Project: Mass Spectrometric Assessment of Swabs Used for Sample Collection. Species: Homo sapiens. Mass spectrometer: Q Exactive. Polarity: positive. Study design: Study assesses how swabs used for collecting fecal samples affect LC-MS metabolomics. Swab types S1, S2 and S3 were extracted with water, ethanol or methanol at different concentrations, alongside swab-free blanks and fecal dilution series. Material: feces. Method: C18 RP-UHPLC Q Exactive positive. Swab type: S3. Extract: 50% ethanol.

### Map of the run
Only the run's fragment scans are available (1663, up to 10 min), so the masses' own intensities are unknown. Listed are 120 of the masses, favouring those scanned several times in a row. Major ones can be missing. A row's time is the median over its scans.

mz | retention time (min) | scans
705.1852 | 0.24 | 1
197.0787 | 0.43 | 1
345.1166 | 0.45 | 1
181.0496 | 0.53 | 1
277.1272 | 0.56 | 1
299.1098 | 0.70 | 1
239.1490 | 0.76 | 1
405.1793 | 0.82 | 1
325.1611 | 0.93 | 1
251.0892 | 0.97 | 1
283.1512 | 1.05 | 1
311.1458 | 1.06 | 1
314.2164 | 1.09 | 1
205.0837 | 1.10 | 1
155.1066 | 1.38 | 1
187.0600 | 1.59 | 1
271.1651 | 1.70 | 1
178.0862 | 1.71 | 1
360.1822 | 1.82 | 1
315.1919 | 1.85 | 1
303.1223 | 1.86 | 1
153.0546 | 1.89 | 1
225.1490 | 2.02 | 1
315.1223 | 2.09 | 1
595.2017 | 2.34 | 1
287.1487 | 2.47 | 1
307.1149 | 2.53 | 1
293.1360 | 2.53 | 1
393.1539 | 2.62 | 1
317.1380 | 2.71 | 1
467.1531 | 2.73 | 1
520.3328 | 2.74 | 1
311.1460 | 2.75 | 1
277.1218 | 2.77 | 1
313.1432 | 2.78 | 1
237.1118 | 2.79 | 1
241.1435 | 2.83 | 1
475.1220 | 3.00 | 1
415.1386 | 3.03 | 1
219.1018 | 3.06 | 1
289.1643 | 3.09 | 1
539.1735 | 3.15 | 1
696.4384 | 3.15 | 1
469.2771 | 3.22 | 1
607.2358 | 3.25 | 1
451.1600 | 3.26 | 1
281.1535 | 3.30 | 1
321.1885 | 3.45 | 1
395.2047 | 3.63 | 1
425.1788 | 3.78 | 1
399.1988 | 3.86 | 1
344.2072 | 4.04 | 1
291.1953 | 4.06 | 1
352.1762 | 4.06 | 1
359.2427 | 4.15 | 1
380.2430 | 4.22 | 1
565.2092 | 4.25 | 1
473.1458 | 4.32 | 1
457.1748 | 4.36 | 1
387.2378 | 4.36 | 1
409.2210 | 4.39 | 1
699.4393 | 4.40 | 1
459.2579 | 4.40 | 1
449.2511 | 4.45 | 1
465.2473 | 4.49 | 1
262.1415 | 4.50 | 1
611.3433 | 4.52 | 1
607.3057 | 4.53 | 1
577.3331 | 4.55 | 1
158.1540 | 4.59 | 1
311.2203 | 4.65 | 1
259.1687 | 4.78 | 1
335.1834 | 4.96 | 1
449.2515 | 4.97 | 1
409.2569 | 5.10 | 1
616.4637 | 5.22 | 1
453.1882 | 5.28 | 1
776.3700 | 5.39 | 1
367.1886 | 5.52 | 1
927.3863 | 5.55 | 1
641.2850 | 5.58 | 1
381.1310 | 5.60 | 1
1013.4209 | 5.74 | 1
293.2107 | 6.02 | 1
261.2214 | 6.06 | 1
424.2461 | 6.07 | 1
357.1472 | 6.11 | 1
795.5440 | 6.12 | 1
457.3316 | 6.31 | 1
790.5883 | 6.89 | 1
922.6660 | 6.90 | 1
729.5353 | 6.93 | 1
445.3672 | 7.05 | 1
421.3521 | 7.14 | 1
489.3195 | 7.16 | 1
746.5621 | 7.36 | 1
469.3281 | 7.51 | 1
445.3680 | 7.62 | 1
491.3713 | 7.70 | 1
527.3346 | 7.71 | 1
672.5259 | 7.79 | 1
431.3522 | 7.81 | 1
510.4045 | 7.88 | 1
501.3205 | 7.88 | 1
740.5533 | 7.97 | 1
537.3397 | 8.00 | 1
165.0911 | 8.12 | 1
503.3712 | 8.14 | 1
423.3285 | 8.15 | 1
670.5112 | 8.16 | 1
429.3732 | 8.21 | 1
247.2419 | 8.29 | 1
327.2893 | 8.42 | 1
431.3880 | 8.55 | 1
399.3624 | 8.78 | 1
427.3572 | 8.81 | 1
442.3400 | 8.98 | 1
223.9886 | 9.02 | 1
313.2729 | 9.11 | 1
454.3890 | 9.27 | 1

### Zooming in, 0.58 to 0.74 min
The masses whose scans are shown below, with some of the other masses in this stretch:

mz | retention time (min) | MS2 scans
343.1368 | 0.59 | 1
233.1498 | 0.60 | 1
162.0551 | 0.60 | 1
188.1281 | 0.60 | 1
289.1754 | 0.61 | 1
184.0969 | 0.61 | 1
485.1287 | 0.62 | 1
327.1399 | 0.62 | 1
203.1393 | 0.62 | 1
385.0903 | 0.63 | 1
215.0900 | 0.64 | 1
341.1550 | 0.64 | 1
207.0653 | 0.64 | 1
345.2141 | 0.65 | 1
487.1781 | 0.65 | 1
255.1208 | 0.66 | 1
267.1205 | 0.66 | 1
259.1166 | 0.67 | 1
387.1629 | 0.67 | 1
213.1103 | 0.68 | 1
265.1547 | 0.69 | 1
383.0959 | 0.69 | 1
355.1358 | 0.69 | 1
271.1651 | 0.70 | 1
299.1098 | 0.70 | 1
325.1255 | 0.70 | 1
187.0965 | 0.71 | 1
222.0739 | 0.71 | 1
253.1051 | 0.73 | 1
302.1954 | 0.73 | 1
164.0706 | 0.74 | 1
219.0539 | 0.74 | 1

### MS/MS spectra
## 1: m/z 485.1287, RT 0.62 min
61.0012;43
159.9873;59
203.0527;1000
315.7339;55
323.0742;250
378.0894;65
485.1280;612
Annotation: Ion C19H26NaO13+, likely [M+Na]+ of C19H26O13; structure open. A better scan would help confirm this. Estimated probability 0.73.
Peaks: 485.1280 = C19H26NaO13+ (precursor); 323.0742 = C13H16NaO8+; 203.0527 = C6H12NaO6+
Structure candidates for C19H26O13 [M+Na]+, most likely first: 0.07 O=C(OCC1OC(OC2(CO)OC(CO)C(O)C2O)C(O)C(O)C1O)c1ccccc1O; 0.04 O=C(OCC1OC(OC2(CO)OC(CO)C(O)C2O)C(O)C(O)C1O)c1ccc(O)cc1; 0.89 something else

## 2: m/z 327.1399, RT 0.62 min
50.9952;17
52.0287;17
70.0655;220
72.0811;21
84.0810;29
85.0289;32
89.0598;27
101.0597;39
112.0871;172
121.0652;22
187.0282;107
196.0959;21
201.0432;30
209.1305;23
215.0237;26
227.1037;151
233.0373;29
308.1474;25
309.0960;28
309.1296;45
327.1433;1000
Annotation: Neutral losses: H2O to 309.1296. Low-mass fragments fit 121.0652 C8H9O+, 112.0871 C5H10N3+, 89.0598 C4H9O2+, 85.0289 C4H5O2+, 84.0810 C5H10N+, 72.0811 C4H10N+, 70.0655 C4H8N+. No formula scored well. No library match.

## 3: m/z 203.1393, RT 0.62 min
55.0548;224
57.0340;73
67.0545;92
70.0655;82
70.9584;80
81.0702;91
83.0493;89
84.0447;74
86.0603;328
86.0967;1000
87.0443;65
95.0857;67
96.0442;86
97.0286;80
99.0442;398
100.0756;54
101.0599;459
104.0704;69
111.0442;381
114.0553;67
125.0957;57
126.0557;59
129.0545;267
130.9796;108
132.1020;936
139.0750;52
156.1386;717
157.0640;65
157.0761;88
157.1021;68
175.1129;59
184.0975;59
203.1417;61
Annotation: Ion formula probably C9H19N2O3+. Estimated probability 0.82. Class: Carboxylic acids and derivatives.
Peaks: 139.0750 = C8H11O2+; 132.1020 = C6H14NO2+ (loss of C3H5NO); 129.0545 = C6H9O3+ (loss of C3H10N2); 126.0557 = C6H8NO2+; 125.0957 = C8H13O+ (loss of CH6N2O2); 114.0553 = C5H8NO2+ (loss of C4H11NO); 111.0442 = C6H7O2+; 104.0704 = C4H10NO2+ (loss of C5H9NO); 101.0599 = C5H9O2+; 100.0756 = C5H10NO+; 99.0442 = C5H7O2+; 97.0286 = C5H5O2+; 96.0442 = C5H6NO+; 95.0857 = C7H11+; 87.0443 = C4H7O2+; 86.0967 = C5H12N+; 86.0603 = C4H8NO+; 84.0447 = C4H6NO+; 83.0493 = C5H7O+; 81.0702 = C6H9+; 70.0655 = C4H8N+; 67.0545 = C5H7+; 57.0340 = C3H5O+; 55.0548 = C4H7+
Structure candidates for C9H18N2O3 [M+H]+, most likely first: 0.08 H-Beta-Ala-Leu-OH, CC(C)CC(NC(=O)CCN)C(=O)O; 0.06 Ala-Leu, CC(C)CC(NC(=O)C(C)N)C(=O)O; 0.05 Ala-Ile, CCC(C)C(NC(=O)C(C)N)C(=O)O; 0.81 something else

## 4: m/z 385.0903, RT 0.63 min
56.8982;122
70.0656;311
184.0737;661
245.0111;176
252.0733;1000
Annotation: Low-mass fragments fit 70.0656 C4H8N+. Candidate ion formulas, none certain: C12H21N2O10S+ 0.26. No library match.

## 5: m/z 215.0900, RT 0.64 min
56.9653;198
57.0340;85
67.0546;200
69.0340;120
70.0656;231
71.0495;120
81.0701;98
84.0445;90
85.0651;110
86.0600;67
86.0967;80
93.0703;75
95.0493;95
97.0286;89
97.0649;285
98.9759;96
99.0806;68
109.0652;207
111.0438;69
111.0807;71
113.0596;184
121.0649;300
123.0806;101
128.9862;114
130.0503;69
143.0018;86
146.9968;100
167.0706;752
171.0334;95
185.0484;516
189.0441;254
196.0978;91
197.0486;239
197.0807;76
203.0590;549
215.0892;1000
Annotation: Neutral losses: H2O to 197.0807. Low-mass fragments fit 123.0806 C8H11O+, 121.0649 C8H9O+, 111.0807 C7H11O+, 109.0652 C7H9O+, 99.0806 C6H11O+, 97.0649 C6H9O+, 97.0286 C5H5O2+, 95.0493 C6H7O+, 93.0703 C7H9+, 86.0600 C4H8NO+, 85.0651 C5H9O+, 84.0445 C4H6NO+, 81.0701 C6H9+, 71.0495 C4H7O+, 70.0656 C4H8N+, 69.0340 C4H5O+, 67.0546 C5H7+, 57.0340 C3H5O+. No formula scored well. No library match.

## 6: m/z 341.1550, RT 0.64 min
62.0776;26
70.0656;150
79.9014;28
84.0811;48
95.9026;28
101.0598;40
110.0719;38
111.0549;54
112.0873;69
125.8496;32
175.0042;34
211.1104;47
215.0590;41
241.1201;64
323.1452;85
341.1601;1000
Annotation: Neutral losses: H2O to 323.1452. Low-mass fragments fit 111.0549 C5H7N2O+, 101.0598 C5H9O2+, 84.0811 C5H10N+, 70.0656 C4H8N+. Candidate ion formulas, none certain: C13H21N6O5+ 0.08. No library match.

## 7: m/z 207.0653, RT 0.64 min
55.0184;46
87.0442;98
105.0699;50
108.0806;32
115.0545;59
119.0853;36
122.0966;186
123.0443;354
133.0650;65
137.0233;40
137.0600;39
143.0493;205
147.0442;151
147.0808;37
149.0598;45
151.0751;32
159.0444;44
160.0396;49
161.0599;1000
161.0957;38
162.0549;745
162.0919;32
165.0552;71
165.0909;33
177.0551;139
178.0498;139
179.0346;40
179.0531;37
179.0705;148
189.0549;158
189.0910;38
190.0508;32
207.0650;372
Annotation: Ion C11H11O4+, likely [M+H]+ of C11H10O4; structure open. Estimated probability 0.76.
Peaks: 207.0650 = C11H11O4+ (precursor); 189.0549 = C11H9O3+ (loss of H2O); 179.0705 = C10H11O3+ (loss of CO); 177.0551 = C10H9O3+ (loss of CH2O); 165.0552 = C9H9O3+ (loss of C2H2O); 161.0599 = C10H9O2+ (loss of CH2O2); 159.0444 = C10H7O2+ (loss of CH4O2); 149.0598 = C9H9O2+ (loss of C2H2O2); 147.0442 = C9H7O2+ (loss of C2H4O2); 143.0493 = C10H7O+ (loss of CH2O2 + H2O); 133.0650 = C9H9O+ (loss of C2H2O3); 123.0443 = C7H7O2+ (loss of C4H4O2); 115.0545 = C9H7+ (loss of C2H4O4); 105.0699 = C8H9+; 87.0442 = C4H7O2+; 55.0184 = C3H3O+

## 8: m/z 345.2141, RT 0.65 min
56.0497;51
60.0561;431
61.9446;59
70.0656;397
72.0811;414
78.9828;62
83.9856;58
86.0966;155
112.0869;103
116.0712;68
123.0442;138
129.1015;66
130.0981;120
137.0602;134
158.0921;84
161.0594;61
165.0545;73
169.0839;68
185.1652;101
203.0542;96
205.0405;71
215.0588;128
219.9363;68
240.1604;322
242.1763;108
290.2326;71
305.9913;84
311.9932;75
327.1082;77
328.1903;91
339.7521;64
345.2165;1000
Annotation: Candidate ion formulas, none certain: C15H29N4O5+ 0.57. The first would be C15H28N4O5 as [M+H]+. Assuming C15H29N4O5+: peaks explained: 242.1763 C13H24NO3+, 240.1604 C13H22NO3+, 185.1652 C10H21N2O+, 165.0545 C9H9O3+, 161.0594 C10H9O2+, 158.0921 C6H12N3O2+, 137.0602 C8H9O2+, 130.0981 C5H12N3O+, 129.1015 C6H13N2O+, 123.0442 C7H7O2+, 116.0712 C5H10NO2+, 112.0869 C5H10N3+, 86.0966 C5H12N+, 72.0811 C4H10N+, 70.0656 C4H8N+, 56.0497 C3H6N+. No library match.

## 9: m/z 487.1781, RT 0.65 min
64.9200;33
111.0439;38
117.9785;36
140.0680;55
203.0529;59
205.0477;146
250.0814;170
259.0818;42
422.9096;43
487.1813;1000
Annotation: Ion formula probably C20H32NaO12+. Estimated probability 0.68.
Peaks: 487.1813 = C20H32NaO12+ (precursor); 259.0818 = C11H15O7+; 250.0814 = C11H15NaO5+•; 205.0477 = C9H10NaO4+; 203.0529 = C6H12NaO6+; 111.0439 = C6H7O2+

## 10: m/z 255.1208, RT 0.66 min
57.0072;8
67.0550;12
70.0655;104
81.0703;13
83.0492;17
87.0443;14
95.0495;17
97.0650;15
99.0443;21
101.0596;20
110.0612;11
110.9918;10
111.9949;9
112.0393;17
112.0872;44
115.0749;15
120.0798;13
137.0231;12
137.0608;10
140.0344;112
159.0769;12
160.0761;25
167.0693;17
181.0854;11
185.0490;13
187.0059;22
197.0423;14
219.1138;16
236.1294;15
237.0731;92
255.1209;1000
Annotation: Low-mass fragments fit 99.0443 C5H7O2+, 97.0650 C6H9O+, 87.0443 C4H7O2+, 83.0492 C5H7O+, 81.0703 C6H9+, 70.0655 C4H8N+, 67.0550 C5H7+. No formula scored well. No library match.

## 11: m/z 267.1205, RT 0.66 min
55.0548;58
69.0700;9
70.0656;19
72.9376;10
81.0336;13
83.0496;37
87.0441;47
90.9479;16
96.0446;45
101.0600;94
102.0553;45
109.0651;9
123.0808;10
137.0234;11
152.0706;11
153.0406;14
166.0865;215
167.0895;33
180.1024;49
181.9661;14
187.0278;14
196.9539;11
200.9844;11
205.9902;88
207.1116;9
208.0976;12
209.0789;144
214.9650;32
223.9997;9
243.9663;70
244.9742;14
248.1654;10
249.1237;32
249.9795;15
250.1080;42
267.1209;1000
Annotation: Ion formula probably C12H20NaO5+. The call may need more than this one scan.

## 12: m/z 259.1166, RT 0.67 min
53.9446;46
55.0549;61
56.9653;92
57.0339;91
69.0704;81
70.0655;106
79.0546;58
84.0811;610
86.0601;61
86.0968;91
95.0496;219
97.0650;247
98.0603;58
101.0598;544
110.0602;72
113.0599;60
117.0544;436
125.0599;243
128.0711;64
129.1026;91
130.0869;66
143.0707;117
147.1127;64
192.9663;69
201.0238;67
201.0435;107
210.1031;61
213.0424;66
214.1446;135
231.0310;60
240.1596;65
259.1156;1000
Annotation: Neutral losses: C6H10O5 to 97.0650. Low-mass fragments fit 147.1127 C6H15N2O2+, 143.0707 C7H11O3+, 130.0869 C6H12NO2+, 129.1026 C6H13N2O+, 128.0711 C6H10NO2+, 125.0599 C7H9O2+, 117.0544 C5H9O3+, 113.0599 C6H9O2+, 110.0602 C6H8NO+, 101.0598 C5H9O2+, 98.0603 C5H8NO+, 97.0650 C6H9O+, 95.0496 C6H7O+, 86.0968 C5H12N+, 86.0601 C4H8NO+, 84.0811 C5H10N+, 79.0546 C6H7+, 70.0655 C4H8N+, 69.0704 C5H9+, 57.0339 C3H5O+, 55.0549 C4H7+. No formula scored well. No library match.

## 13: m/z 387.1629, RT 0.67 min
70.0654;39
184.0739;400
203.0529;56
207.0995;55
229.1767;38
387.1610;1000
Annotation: Neutral losses: C6H12O6 to 207.0995. Low-mass fragments fit 70.0654 C4H8N+. No formula scored well. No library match.

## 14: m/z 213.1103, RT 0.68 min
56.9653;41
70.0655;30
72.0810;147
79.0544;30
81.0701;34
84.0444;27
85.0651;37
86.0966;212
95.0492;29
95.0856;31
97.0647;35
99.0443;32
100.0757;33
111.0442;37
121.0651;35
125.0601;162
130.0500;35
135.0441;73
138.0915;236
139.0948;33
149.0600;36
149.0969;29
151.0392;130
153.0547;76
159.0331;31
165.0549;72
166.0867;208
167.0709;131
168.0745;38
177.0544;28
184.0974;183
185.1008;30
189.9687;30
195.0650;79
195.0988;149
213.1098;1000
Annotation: Low-mass fragments fit 167.0709 C9H11O3+, 153.0547 C8H9O3+, 138.0915 C8H12NO+, 111.0442 C6H7O2+, 95.0856 C7H11+, 95.0492 C6H7O+, 85.0651 C5H9O+, 72.0810 C4H10N+, 70.0655 C4H8N+. No formula scored well. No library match.

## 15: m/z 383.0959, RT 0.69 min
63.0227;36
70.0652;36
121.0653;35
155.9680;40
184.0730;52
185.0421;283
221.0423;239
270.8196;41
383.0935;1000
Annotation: Neutral losses: C6H10O5 to 221.0423. Low-mass fragments fit 121.0653 C8H9O+, 70.0652 C4H8N+, 63.0227 C5H3+. Candidate ion formulas, none certain: C16H16N4NaO6+ 0.10. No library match.

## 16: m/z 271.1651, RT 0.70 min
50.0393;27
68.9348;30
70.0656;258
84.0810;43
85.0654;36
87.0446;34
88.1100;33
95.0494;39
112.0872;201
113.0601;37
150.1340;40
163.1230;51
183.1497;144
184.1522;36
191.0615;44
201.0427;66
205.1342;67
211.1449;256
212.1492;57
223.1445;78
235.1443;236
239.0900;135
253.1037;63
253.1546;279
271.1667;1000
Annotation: Ion formula probably C13H23N2O4+. Estimated probability 0.58.
Peaks: 271.1667 = C13H23N2O4+ (precursor); 253.1546 = C13H21N2O3+ (loss of H2O); 235.1443 = C13H19N2O2+ (loss of 2 H2O); 223.1445 = C12H19N2O2+ (loss of CH4O2); 211.1449 = C11H19N2O2+ (loss of C2H4O2); 205.1342 = C12H17N2O+; 183.1497 = C10H19N2O+ (loss of C3H4O3); 163.1230 = C10H15N2+; 113.0601 = C6H9O2+; 95.0494 = C6H7O+; 87.0446 = C4H7O2+; 85.0654 = C5H9O+; 84.0810 = C5H10N+; 70.0656 = C4H8N+

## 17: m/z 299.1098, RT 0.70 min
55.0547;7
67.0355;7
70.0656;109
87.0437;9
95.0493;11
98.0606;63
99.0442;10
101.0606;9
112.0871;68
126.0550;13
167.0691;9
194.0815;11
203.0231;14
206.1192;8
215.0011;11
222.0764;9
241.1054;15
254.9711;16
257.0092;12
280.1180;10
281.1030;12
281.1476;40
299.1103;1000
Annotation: Candidate ion formulas, none certain: C10H15N6O5+ 0.59. The first would be C10H14N6O5 as [M+H]+. Assuming C10H15N6O5+: peaks explained: 241.1054 C8H13N6O3+, 126.0550 C6H8NO2+, 112.0871 C5H10N3+, 101.0606 C5H9O2+, 99.0442 C5H7O2+, 98.0606 C5H8NO+, 95.0493 C6H7O+, 87.0437 C4H7O2+, 70.0656 C4H8N+, 55.0547 C4H7+. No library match.

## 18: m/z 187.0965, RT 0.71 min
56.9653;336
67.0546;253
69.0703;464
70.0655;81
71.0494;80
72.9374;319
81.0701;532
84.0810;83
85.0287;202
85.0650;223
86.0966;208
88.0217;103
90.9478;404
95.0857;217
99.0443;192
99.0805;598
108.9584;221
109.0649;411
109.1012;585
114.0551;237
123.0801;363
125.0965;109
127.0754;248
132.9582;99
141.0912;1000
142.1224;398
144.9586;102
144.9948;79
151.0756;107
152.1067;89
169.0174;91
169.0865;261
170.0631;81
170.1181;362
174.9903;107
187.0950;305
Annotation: Neutral losses: H2O to 169.0865, CH2O2 to 141.0912, C2H4O2 to 127.0754, CH2O2 + H2O to 123.0801. Low-mass fragments fit 141.0912 C8H13O2+, 125.0965 C8H13O+, 114.0551 C5H8NO2+, 109.1012 C8H13+, 109.0649 C7H9O+, 99.0805 C6H11O+, 99.0443 C5H7O2+, 95.0857 C7H11+, 85.0650 C5H9O+, 85.0287 C4H5O2+, 84.0810 C5H10N+, 81.0701 C6H9+, 71.0494 C4H7O+, 70.0655 C4H8N+, 69.0703 C5H9+, 67.0546 C5H7+. No formula scored well. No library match.

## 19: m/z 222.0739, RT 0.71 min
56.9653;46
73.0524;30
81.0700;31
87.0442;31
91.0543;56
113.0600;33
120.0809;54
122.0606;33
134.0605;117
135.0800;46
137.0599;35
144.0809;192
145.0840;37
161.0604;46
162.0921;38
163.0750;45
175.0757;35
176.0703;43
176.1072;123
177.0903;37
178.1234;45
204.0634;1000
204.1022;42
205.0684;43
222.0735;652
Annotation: Ion formula probably C9H13NNaO4+. Another ion of the same compound would help confirm this. Estimated probability 0.82.
Peaks: 222.0735 = C9H13NNaO4+ (precursor); 204.0634 = C9H11NNaO3+ (loss of H2O); 135.0800 = C9H11O+ (loss of H2NNaO3); 134.0605 = C8H8NO+; 120.0809 = C8H10N+; 91.0543 = C7H7+

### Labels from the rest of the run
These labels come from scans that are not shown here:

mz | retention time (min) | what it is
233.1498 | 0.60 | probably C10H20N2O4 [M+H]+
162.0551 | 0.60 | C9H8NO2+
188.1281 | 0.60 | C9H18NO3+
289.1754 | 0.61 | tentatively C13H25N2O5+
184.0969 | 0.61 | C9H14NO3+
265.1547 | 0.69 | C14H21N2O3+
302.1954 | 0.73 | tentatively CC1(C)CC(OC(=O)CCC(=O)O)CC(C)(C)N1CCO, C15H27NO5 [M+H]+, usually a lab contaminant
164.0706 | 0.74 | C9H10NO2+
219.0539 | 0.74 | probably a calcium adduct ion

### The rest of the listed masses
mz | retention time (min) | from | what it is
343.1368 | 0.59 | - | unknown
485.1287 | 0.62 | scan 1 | probably C19H26O13 [M+Na]+
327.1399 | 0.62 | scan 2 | unknown
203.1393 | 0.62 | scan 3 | tentatively C9H19N2O3+
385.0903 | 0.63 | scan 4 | unknown
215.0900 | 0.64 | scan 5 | unknown
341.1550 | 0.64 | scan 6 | unknown
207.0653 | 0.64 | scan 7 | probably C11H10O4 [M+H]+
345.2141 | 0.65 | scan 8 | unknown
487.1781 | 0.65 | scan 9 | tentatively C20H32NaO12+
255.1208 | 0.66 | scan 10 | unknown
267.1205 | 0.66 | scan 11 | tentatively C12H20NaO5+
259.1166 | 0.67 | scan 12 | unknown
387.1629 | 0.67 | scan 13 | unknown
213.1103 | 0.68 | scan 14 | unknown
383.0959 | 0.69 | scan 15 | unknown
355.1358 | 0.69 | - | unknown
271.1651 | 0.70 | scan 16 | tentatively C13H23N2O4+
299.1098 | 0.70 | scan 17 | unknown
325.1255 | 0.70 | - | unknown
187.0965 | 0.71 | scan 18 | unknown
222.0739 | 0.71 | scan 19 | tentatively C9H13NNaO4+
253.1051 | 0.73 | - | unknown